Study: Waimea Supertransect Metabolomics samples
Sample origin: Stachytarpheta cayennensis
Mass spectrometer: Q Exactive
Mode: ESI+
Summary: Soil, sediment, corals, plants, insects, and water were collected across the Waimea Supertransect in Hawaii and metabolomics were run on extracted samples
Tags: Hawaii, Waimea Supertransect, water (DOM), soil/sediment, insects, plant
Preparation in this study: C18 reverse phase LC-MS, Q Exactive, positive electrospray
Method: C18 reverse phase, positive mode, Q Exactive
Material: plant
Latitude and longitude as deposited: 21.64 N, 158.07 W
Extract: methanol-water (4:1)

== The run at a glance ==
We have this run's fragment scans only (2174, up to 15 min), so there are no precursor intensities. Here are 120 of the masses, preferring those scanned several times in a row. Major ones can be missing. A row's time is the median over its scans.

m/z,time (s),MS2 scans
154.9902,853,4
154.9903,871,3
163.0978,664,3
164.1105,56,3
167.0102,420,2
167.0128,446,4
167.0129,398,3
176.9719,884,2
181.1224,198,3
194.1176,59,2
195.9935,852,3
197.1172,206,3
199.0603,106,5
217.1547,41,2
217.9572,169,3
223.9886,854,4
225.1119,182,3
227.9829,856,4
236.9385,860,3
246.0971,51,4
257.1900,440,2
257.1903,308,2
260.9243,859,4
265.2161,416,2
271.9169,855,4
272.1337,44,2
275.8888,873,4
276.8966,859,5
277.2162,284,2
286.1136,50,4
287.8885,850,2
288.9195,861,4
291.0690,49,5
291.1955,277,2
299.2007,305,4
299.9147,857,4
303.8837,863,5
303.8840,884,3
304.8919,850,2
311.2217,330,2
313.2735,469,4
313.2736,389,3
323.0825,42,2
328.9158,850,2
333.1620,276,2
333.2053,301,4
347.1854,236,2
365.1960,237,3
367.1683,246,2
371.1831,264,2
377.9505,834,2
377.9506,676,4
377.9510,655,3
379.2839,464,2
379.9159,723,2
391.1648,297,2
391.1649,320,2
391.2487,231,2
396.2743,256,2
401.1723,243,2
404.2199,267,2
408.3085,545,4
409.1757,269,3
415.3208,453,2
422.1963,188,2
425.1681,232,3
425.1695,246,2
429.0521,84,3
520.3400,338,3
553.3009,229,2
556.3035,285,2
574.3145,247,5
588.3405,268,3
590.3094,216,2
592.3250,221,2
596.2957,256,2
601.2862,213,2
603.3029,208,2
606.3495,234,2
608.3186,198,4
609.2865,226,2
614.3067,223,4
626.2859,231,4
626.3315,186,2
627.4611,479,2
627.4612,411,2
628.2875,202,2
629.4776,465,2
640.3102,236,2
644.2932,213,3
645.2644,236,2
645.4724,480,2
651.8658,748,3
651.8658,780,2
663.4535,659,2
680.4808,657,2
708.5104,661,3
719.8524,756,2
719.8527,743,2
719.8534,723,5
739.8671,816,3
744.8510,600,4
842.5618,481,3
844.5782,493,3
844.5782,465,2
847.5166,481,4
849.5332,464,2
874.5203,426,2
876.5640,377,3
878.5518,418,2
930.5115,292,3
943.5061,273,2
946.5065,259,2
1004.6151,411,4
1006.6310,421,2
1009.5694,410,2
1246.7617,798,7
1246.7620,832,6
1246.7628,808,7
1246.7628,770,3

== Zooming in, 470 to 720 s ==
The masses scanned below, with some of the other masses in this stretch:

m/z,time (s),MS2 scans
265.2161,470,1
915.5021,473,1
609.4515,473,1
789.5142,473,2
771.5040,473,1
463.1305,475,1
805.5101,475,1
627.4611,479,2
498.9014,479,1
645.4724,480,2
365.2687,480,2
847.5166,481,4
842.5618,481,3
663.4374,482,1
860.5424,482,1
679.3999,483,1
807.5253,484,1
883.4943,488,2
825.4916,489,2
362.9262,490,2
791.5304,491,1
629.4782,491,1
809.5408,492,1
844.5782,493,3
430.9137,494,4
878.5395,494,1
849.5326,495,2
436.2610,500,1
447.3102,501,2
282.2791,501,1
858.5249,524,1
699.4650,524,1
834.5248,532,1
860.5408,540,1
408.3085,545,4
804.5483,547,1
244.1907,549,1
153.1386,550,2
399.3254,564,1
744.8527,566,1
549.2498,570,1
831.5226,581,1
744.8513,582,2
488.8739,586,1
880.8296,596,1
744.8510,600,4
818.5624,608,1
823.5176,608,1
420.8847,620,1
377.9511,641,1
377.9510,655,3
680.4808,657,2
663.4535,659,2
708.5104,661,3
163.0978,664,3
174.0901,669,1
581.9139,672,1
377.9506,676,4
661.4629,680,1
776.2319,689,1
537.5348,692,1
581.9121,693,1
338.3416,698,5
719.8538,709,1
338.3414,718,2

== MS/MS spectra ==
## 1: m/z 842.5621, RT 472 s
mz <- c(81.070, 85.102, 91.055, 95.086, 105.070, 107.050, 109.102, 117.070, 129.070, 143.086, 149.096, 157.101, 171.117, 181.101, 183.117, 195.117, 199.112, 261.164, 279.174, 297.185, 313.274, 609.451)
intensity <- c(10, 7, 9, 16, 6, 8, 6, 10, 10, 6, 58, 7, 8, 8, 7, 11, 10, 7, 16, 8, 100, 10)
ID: By mass alone: 171.117 C13H15+, 157.101 C12H13+, 143.086 C11H11+, 129.070 C10H9+, 117.070 C9H9+, 109.102 C8H13+, 107.050 C7H7O+, 105.070 C8H9+, 95.086 C7H11+, 91.055 C7H7+, 85.102 C6H13+, 81.070 C6H9+. Formula: undetermined. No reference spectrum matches.

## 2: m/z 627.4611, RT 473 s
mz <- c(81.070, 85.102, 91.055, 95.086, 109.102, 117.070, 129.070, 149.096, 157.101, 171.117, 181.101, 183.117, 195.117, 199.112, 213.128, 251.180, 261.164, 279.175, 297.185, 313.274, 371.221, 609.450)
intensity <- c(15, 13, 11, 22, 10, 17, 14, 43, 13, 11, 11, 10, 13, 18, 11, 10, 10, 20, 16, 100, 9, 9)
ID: Best ion formula, uncertain: C39H63O6+. Confidence 0.53.
Peak formulas, by exact mass: 81.070 C6H9+; 85.102 C6H13+; 91.055 C7H7+; 95.086 C7H11+; 109.102 C8H13+; 117.070 C9H9+; 129.070 C10H9+; 149.096 C10H13O+; 157.101 C12H13+; 171.117 C13H15+; 181.101 C14H13+; 183.117 C14H15+; 195.117 C15H15+; 199.112 C14H15O+; 213.128 C15H17O+; 251.180 C19H23+; 261.164 C20H21+; 279.175 C20H23O+; 297.185 C20H25O2+; 313.274 C19H37O3+

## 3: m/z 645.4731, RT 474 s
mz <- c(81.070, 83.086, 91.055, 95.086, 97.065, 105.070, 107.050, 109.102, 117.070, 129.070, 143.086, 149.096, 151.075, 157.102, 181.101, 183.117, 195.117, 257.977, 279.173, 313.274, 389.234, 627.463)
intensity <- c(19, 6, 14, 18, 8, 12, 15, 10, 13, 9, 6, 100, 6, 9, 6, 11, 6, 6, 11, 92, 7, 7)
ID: Best ion formula, uncertain: C39H65O7+. Confidence 0.57.
Peak formulas, by exact mass: 81.070 C6H9+; 83.086 C6H11+; 91.055 C7H7+; 95.086 C7H11+; 97.065 C6H9O+; 105.070 C8H9+; 107.050 C7H7O+; 109.102 C8H13+; 117.070 C9H9+; 129.070 C10H9+; 143.086 C11H11+; 149.096 C10H13O+; 151.075 C9H11O2+; 157.102 C12H13+; 181.101 C14H13+; 183.117 C14H15+; 195.117 C15H15+; 313.274 C19H37O3+; 389.234 C23H33O5+; 627.463 C39H63O6+ (H2O lost)

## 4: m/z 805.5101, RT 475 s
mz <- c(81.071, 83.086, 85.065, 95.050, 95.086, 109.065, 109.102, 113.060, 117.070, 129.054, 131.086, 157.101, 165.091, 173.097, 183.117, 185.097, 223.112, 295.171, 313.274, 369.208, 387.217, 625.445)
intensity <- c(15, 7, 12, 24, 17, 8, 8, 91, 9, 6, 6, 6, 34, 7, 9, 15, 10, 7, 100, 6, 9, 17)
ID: Best ion formula, uncertain: C45H73O12+. Confidence 0.54.
Peak formulas, by exact mass: 81.071 C6H9+; 83.086 C6H11+; 85.065 C5H9O+; 95.050 C6H7O+; 95.086 C7H11+; 109.065 C7H9O+; 109.102 C8H13+; 113.060 C6H9O2+; 117.070 C9H9+; 129.054 C6H9O3+; 131.086 C10H11+; 157.101 C12H13+; 165.091 C10H13O2+; 173.097 C12H13O+; 183.117 C14H15+; 185.097 C13H13O+; 223.112 C16H15O+; 295.171 C20H23O2+; 313.274 C19H37O3+; 369.208 C23H29O4+; 387.217 C23H31O5+

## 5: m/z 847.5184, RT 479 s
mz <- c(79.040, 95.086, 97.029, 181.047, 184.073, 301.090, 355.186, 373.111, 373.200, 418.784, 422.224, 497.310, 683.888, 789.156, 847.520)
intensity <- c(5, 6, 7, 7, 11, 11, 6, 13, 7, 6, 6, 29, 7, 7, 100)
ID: By mass alone: 97.029 C5H5O2+, 95.086 C7H11+. Formula: undetermined. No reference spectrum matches.

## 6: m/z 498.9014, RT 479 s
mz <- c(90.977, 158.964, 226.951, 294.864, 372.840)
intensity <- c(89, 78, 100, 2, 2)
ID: Reads as salt cluster ion. Confidence 0.96.

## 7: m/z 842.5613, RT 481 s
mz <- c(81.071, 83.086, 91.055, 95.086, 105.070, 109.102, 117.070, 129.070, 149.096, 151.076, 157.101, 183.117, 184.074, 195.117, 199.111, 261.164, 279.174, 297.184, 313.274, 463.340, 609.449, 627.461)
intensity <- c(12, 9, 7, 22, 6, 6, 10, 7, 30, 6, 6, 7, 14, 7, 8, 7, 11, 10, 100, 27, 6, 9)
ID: By mass alone: 151.076 C9H11O2+, 129.070 C10H9+, 117.070 C9H9+, 109.102 C8H13+, 105.070 C8H9+, 95.086 C7H11+, 91.055 C7H7+, 83.086 C6H11+, 81.071 C6H9+. Formula: undetermined. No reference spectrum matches.

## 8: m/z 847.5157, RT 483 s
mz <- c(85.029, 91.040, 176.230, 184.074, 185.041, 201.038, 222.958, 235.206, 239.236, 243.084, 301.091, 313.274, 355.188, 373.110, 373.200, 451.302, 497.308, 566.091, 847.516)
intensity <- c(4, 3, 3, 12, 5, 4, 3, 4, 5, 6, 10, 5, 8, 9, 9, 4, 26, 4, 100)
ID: By mass alone: 91.040 C3H7O3+, 85.029 C4H5O2+. Formula: undetermined. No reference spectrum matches.

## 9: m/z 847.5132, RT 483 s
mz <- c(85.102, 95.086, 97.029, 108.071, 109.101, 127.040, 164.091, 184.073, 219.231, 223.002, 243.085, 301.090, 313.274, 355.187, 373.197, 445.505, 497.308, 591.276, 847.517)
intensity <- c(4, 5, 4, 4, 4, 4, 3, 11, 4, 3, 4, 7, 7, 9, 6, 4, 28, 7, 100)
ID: By mass alone: 127.040 C6H7O3+, 109.101 C8H13+, 97.029 C5H5O2+, 95.086 C7H11+, 85.102 C6H13+. Formula: undetermined. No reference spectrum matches.

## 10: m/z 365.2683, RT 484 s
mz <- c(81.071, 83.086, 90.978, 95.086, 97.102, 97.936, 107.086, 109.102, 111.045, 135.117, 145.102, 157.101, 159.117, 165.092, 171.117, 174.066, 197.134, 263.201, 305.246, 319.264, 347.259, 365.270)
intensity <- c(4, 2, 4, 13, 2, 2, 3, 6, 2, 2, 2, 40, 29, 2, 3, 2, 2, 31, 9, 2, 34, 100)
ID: The ion is C22H37O4+. Confidence 0.92.
Peak formulas, by exact mass: 81.071 C6H9+; 83.086 C6H11+; 95.086 C7H11+; 97.102 C7H13+; 107.086 C8H11+; 109.102 C8H13+; 111.045 C6H7O2+; 135.117 C10H15+; 145.102 C11H13+; 157.101 C12H13+; 159.117 C12H15+; 165.092 C10H13O2+; 171.117 C13H15+; 197.134 C15H17+; 263.201 C17H27O2+; 319.264 C21H35O2+ (CH2O2 lost); 347.259 C22H35O3+ (H2O lost); 365.270 C22H37O4+ precursor

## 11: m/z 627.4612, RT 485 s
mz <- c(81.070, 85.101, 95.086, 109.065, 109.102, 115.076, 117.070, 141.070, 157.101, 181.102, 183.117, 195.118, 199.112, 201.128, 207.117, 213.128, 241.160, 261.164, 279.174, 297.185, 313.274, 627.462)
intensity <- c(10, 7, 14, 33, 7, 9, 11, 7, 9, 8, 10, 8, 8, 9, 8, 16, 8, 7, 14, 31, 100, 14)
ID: Best ion formula, uncertain: C39H63O6+. Confidence 0.53.
Peak formulas, by exact mass: 81.070 C6H9+; 85.101 C6H13+; 95.086 C7H11+; 109.065 C7H9O+; 109.102 C8H13+; 115.076 C6H11O2+; 117.070 C9H9+; 141.070 C11H9+; 157.101 C12H13+; 181.102 C14H13+; 183.117 C14H15+; 195.118 C15H15+; 199.112 C14H15O+; 201.128 C14H17O+; 207.117 C16H15+; 213.128 C15H17O+; 241.160 C17H21O+; 261.164 C20H21+; 279.174 C20H23O+; 313.274 C19H37O3+; 627.462 C39H63O6+ precursor

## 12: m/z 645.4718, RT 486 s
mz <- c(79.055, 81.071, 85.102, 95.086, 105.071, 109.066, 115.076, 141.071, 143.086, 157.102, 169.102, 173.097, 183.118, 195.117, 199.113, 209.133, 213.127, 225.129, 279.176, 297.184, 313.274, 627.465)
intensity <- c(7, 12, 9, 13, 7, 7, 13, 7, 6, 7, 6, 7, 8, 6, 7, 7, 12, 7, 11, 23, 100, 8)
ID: Best ion formula, uncertain: C39H65O7+. Confidence 0.55.
Peak formulas, by exact mass: 79.055 C6H7+; 81.071 C6H9+; 85.102 C6H13+; 95.086 C7H11+; 105.071 C8H9+; 109.066 C7H9O+; 115.076 C6H11O2+; 141.071 C11H9+; 143.086 C11H11+; 157.102 C12H13+; 169.102 C13H13+; 173.097 C12H13O+; 183.118 C14H15+; 195.117 C15H15+; 199.113 C14H15O+; 209.133 C16H17+; 213.127 C15H17O+; 225.129 C16H17O+; 279.176 C20H23O+; 313.274 C19H37O3+; 627.465 C39H63O6+ (H2O lost)

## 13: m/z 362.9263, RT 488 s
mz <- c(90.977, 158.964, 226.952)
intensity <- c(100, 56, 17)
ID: Reads as salt cluster ion. Confidence 0.94.

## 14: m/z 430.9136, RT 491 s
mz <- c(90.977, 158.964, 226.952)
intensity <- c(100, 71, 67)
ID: Reads as salt cluster ion. Confidence 0.84.

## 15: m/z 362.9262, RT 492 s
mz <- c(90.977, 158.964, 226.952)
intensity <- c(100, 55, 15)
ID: Reads as salt cluster ion. Confidence 0.94.

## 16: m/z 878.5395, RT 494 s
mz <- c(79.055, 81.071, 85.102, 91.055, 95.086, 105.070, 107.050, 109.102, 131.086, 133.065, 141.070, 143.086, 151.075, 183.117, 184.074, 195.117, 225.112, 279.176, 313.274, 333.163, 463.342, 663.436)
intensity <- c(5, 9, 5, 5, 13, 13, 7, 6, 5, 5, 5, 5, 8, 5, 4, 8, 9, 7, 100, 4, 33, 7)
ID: By mass alone: 143.086 C11H11+, 141.070 C11H9+, 109.102 C8H13+, 107.050 C7H7O+, 105.070 C8H9+, 95.086 C7H11+, 85.102 C6H13+, 81.071 C6H9+, 79.055 C6H7+. Formula: undetermined. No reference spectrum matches.

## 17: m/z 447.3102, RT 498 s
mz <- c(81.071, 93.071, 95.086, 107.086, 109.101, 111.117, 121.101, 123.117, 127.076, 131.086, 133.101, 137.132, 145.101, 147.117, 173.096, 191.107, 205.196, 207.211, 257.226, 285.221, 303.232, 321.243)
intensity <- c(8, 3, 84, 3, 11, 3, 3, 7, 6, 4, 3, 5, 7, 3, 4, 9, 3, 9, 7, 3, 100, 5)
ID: The ion is C27H43O5+. Confidence 0.96.
Structure candidates for C27H42O5 [M+H]+, most likely first: CC(C)CCCC(C)C1CCC2C(=CC(=O)OC3(C)CCC(O)CC3=O)C(=O)CCC21C, p=19%; not listed, p=81%
Peak formulas, by exact mass: 81.071 C6H9+; 95.086 C7H11+; 109.101 C8H13+; 123.117 C9H15+; 127.076 C7H11O2+; 137.132 C10H17+; 145.101 C11H13+; 191.107 C12H15O2+; 207.211 C15H27+; 257.226 C19H29+; 303.232 C20H31O2+; 321.243 C20H33O3+

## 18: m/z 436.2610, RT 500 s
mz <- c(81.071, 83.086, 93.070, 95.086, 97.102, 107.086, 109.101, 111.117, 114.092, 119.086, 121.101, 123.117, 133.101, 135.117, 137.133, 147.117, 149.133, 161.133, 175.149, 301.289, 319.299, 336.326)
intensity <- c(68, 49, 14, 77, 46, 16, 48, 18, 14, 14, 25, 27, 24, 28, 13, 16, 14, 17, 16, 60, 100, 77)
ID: By mass alone: 161.133 C12H17+, 149.133 C11H17+, 137.133 C10H17+, 135.117 C10H15+, 133.101 C10H13+, 123.117 C9H15+, 121.101 C9H13+, 119.086 C9H11+, 114.092 C6H12NO+, 111.117 C8H15+, 109.101 C8H13+, 107.086 C8H11+, 97.102 C7H13+, 95.086 C7H11+, 93.070 C7H9+, 83.086 C6H11+, 81.071 C6H9+. Formula: undetermined. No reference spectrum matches.

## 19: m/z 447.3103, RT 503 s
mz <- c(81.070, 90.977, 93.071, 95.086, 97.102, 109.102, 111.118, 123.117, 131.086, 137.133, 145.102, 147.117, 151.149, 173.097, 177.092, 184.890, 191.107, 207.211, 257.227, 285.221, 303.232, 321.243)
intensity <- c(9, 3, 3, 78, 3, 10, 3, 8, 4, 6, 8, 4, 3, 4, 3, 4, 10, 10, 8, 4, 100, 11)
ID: The ion is C27H43O5+. Confidence 0.96.
Structure candidates for C27H42O5 [M+H]+, most likely first: CC(C)CCCC(C)C1CCC2C(=CC(=O)OC3(C)CCC(O)CC3=O)C(=O)CCC21C, p=19%; not listed, p=81%
Peak formulas, by exact mass: 81.070 C6H9+; 95.086 C7H11+; 109.102 C8H13+; 123.117 C9H15+; 137.133 C10H17+; 145.102 C11H13+; 173.097 C12H13O+; 191.107 C12H15O2+; 207.211 C15H27+; 257.227 C19H29+; 303.232 C20H31O2+; 321.243 C20H33O3+

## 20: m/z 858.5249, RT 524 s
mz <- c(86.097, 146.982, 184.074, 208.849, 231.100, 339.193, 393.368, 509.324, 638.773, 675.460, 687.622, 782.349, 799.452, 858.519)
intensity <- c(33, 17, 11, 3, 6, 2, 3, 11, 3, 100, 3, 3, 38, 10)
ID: Best ion formula, uncertain: C46H78NNaO10P+. Confidence 0.74. Likely class: Glycerophospholipids.
Peak formulas, by exact mass: 86.097 C5H12N+; 146.982 C2H5NaO4P+; 799.452 C43H69NaO10P+ (C3H9N lost); 858.519 C46H78NNaO10P+ precursor

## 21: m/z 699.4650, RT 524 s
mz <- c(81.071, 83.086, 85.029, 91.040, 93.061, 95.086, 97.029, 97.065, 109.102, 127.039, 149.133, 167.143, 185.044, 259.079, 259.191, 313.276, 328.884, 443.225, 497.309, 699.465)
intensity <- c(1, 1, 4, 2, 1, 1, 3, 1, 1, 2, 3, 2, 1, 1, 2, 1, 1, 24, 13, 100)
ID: By mass alone: 149.133 C11H17+, 127.039 C6H7O3+, 109.102 C8H13+, 97.029 C5H5O2+, 91.040 C3H7O3+, 85.029 C4H5O2+. Formula: undetermined. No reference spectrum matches.

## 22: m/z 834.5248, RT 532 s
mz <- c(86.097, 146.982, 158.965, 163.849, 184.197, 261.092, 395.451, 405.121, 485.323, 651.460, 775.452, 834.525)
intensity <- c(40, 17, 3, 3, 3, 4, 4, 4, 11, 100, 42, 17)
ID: Losses from the precursor: C3H9N to 775.452. By mass alone: 86.097 C5H12N+. Formula: undetermined. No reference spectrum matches.

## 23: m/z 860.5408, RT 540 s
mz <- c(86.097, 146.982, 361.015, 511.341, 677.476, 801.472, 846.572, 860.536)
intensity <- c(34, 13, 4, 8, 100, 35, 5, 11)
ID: Likely the lipid PC 38:6;O2 (C46H80NO10P, [M+Na]+). Confidence 0.72.
Peak formulas, by exact mass: 86.097 C5H12N+; 146.982 C2H5NaO4P+; 801.472 C43H71NaO10P+ (C3H9N lost); 860.536 C46H80NNaO10P+ precursor

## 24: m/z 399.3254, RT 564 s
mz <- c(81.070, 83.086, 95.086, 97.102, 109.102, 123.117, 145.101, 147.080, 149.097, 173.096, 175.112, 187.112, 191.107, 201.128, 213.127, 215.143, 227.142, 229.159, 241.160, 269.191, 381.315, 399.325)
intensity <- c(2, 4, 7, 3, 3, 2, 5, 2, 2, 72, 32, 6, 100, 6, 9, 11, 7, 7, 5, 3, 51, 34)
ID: Ion C27H43O2+, likely [M+H]+ of C27H42O2; structure open. Confidence 0.91. Likely class: Steroids and steroid derivatives.
Structure candidates for C27H42O2 [M+H]+, most likely first: CC(C)CCCC(C)C1CCC2C3=C(CCC21C)C1(C)CCC(O)CC1=CC3=O, p=44%; CC1=C(C=CC2=CCCC3(C)C2CCC3C(C)CCCC(C)C)CC(O)CC1=O, p=6%; not listed, p=50%
Peak formulas, by exact mass: 95.086 C7H11+; 145.101 C11H13+; 173.096 C12H13O+; 175.112 C12H15O+; 187.112 C13H15O+; 191.107 C12H15O2+; 201.128 C14H17O+; 213.127 C15H17O+; 229.159 C16H21O+; 241.160 C17H21O+; 381.315 C27H41O+ (H2O lost); 399.325 C27H43O2+ precursor

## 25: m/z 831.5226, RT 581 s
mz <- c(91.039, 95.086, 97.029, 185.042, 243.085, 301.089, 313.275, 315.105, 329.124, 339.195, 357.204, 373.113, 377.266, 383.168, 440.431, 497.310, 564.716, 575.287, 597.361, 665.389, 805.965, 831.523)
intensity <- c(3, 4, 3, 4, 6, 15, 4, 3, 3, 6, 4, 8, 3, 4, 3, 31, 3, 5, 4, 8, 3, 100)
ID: By mass alone: 97.029 C5H5O2+, 95.086 C7H11+, 91.039 C3H7O3+. Formula: undetermined. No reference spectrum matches.

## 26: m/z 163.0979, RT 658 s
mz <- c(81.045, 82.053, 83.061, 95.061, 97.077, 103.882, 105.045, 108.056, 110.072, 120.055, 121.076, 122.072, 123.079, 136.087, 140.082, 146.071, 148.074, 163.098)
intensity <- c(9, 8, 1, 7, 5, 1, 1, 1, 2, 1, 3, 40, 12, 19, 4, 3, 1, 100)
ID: The ion is C8H11N4+. Confidence 1.00.
Peak formulas, by exact mass: 81.045 C4H5N2+ (C4H6N2 lost); 95.061 C5H7N2+ (C3H4N2 lost); 97.077 C5H9N2+ (C3H2N2 lost); 110.072 C5H8N3+ (C3H3N lost); 121.076 C7H9N2+ (CH2N2 lost); 122.072 C6H8N3+ (C2H3N lost); 123.079 C6H9N3+•; 136.087 C7H10N3+ (HCN lost); 146.071 C8H8N3+ (NH3 lost); 163.098 C8H11N4+ precursor

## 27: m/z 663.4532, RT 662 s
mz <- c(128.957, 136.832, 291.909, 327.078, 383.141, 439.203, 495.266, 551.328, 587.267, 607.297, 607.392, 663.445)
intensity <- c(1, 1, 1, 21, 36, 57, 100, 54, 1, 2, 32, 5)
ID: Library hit: Tris(2,4-di-tert-butylphenyl)phosphate; C42H63O4P; [M+H]+; CC(C)(C)c1ccc(OP(=O)(Oc2ccc(C(C)(C)C)cc2C(C)(C)C)Oc2ccc(C(C)(C)C)cc2C(C)(C)C)c(C(C)(C)C)c1. A positional isomer or stereoisomer could give the same spectrum. (Organic acids and derivatives / Organic phosphoric acids and derivatives).
Peak formulas, by exact mass: 383.141 C22H24O4P+; 439.203 C26H32O4P+; 495.266 C30H40O4P+; 551.328 C34H48O4P+; 607.392 C38H56O4P+ (C4H8 lost)

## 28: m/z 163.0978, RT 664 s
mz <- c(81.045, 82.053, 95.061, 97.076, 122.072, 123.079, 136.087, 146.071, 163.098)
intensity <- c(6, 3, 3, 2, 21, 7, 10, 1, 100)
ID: The ion is C8H11N4+. Confidence 1.00.
Peak formulas, by exact mass: 81.045 C4H5N2+ (C4H6N2 lost); 95.061 C5H7N2+ (C3H4N2 lost); 97.076 C5H9N2+ (C3H2N2 lost); 122.072 C6H8N3+ (C2H3N lost); 123.079 C6H9N3+•; 136.087 C7H10N3+ (HCN lost); 163.098 C8H11N4+ precursor

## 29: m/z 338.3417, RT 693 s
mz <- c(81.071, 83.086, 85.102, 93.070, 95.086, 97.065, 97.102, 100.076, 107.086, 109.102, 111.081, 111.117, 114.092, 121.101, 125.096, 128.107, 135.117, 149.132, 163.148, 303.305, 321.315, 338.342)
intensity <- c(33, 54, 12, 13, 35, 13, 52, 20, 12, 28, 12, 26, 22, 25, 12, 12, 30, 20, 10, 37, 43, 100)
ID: Ion C22H44NO+, likely [M+H]+ of C22H43NO; structure open. Confidence 0.96. Likely class: Fatty Acyls.
Peak formulas, by exact mass: 81.071 C6H9+; 83.086 C6H11+; 85.102 C6H13+; 93.070 C7H9+; 95.086 C7H11+; 97.065 C6H9O+; 97.102 C7H13+; 100.076 C5H10NO+; 107.086 C8H11+; 109.102 C8H13+; 111.081 C7H11O+; 111.117 C8H15+; 114.092 C6H12NO+; 121.101 C9H13+; 125.096 C8H13O+; 128.107 C7H14NO+; 135.117 C10H15+; 149.132 C11H17+; 163.148 C12H19+; 303.305 C22H39+ (H2O + NH3 lost); 321.315 C22H41O+ (NH3 lost); 338.342 C22H44NO+ precursor

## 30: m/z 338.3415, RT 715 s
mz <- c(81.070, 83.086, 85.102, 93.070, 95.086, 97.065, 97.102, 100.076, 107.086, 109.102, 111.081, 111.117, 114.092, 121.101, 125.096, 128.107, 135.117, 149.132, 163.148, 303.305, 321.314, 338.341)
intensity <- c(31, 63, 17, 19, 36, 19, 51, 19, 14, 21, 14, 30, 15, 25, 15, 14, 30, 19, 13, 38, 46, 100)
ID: Ion C22H44NO+, likely [M+H]+ of C22H43NO; structure open. Confidence 0.96. Likely class: Fatty Acyls.
Peak formulas, by exact mass: 81.070 C6H9+; 83.086 C6H11+; 85.102 C6H13+; 93.070 C7H9+; 95.086 C7H11+; 97.065 C6H9O+; 97.102 C7H13+; 100.076 C5H10NO+; 107.086 C8H11+; 109.102 C8H13+; 111.081 C7H11O+; 111.117 C8H15+; 114.092 C6H12NO+; 121.101 C9H13+; 125.096 C8H13O+; 128.107 C7H14NO+; 135.117 C10H15+; 149.132 C11H17+; 163.148 C12H19+; 303.305 C22H39+ (H2O + NH3 lost); 338.341 C22H44NO+ precursor

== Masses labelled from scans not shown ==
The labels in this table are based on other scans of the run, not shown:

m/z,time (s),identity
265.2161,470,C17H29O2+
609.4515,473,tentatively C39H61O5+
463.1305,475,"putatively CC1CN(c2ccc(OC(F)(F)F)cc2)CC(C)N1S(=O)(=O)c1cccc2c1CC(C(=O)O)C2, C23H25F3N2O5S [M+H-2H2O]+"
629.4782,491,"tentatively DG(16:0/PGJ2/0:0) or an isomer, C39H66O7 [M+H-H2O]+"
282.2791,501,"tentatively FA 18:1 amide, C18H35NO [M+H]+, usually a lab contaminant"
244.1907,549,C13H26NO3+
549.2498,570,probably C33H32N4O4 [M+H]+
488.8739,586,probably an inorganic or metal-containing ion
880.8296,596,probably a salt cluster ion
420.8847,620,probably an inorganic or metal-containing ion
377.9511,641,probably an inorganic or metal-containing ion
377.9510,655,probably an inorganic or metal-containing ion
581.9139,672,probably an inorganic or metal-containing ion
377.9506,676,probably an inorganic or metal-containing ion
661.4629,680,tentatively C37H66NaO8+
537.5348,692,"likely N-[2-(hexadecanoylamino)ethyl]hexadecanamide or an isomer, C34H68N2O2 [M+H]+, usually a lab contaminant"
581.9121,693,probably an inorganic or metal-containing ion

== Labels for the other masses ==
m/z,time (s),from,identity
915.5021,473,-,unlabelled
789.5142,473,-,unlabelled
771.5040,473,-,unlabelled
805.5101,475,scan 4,tentatively C45H73O12+
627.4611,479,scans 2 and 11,tentatively C39H63O6+
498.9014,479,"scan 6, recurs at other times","probably a salt cluster ion (perhaps background, or a peak's tail)"
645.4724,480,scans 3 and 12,tentatively C39H65O7+
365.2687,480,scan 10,C22H37O4+
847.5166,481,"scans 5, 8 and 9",unlabelled
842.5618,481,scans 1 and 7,unlabelled
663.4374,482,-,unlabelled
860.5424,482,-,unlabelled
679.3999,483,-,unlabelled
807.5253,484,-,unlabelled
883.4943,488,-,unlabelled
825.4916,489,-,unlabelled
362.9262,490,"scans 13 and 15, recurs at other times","probably a salt cluster ion (perhaps background, or a peak's tail)"
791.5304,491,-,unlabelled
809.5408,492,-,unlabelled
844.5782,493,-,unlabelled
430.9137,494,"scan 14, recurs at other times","probably a salt cluster ion (perhaps background, or a peak's tail)"
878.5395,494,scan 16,unlabelled
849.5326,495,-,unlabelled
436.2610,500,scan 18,unlabelled
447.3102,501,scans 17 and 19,C27H43O5+
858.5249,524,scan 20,tentatively C46H78NNaO10P+
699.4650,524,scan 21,unlabelled
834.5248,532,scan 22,unlabelled
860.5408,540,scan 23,"likely PC 38:6;O2, C46H80NO10P [M+Na]+"
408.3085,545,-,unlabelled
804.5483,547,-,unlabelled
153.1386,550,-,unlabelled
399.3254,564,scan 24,probably C27H42O2 [M+H]+
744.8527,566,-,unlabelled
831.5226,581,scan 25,unlabelled
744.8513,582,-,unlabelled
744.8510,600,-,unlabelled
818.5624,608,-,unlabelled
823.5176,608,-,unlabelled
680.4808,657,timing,"probably [M+NH4]+ of the molecule that gives 663.4535 (putatively Tris(2,4-di-tert-butylphenyl)phosphate), usually a lab contaminant"
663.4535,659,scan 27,"putatively Tris(2,4-di-tert-butylphenyl)phosphate, C42H63O4P [M+H]+, usually a lab contaminant"
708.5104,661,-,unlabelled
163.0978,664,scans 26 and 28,C8H11N4+
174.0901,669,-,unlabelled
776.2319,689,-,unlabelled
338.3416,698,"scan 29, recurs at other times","probably C22H43NO [M+H]+ (perhaps background, or a peak's tail)"
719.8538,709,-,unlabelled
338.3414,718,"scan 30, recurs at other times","probably C22H43NO [M+H]+ (perhaps background, or a peak's tail)"

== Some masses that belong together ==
- At 659 s, 2 masses probably come from one molecule, putatively Tris(2,4-di-tert-butylphenyl)phosphate (C42H63O4P), usually a lab contaminant: 663.4535 [M+H]+ and 680.4808 [M+NH4]+.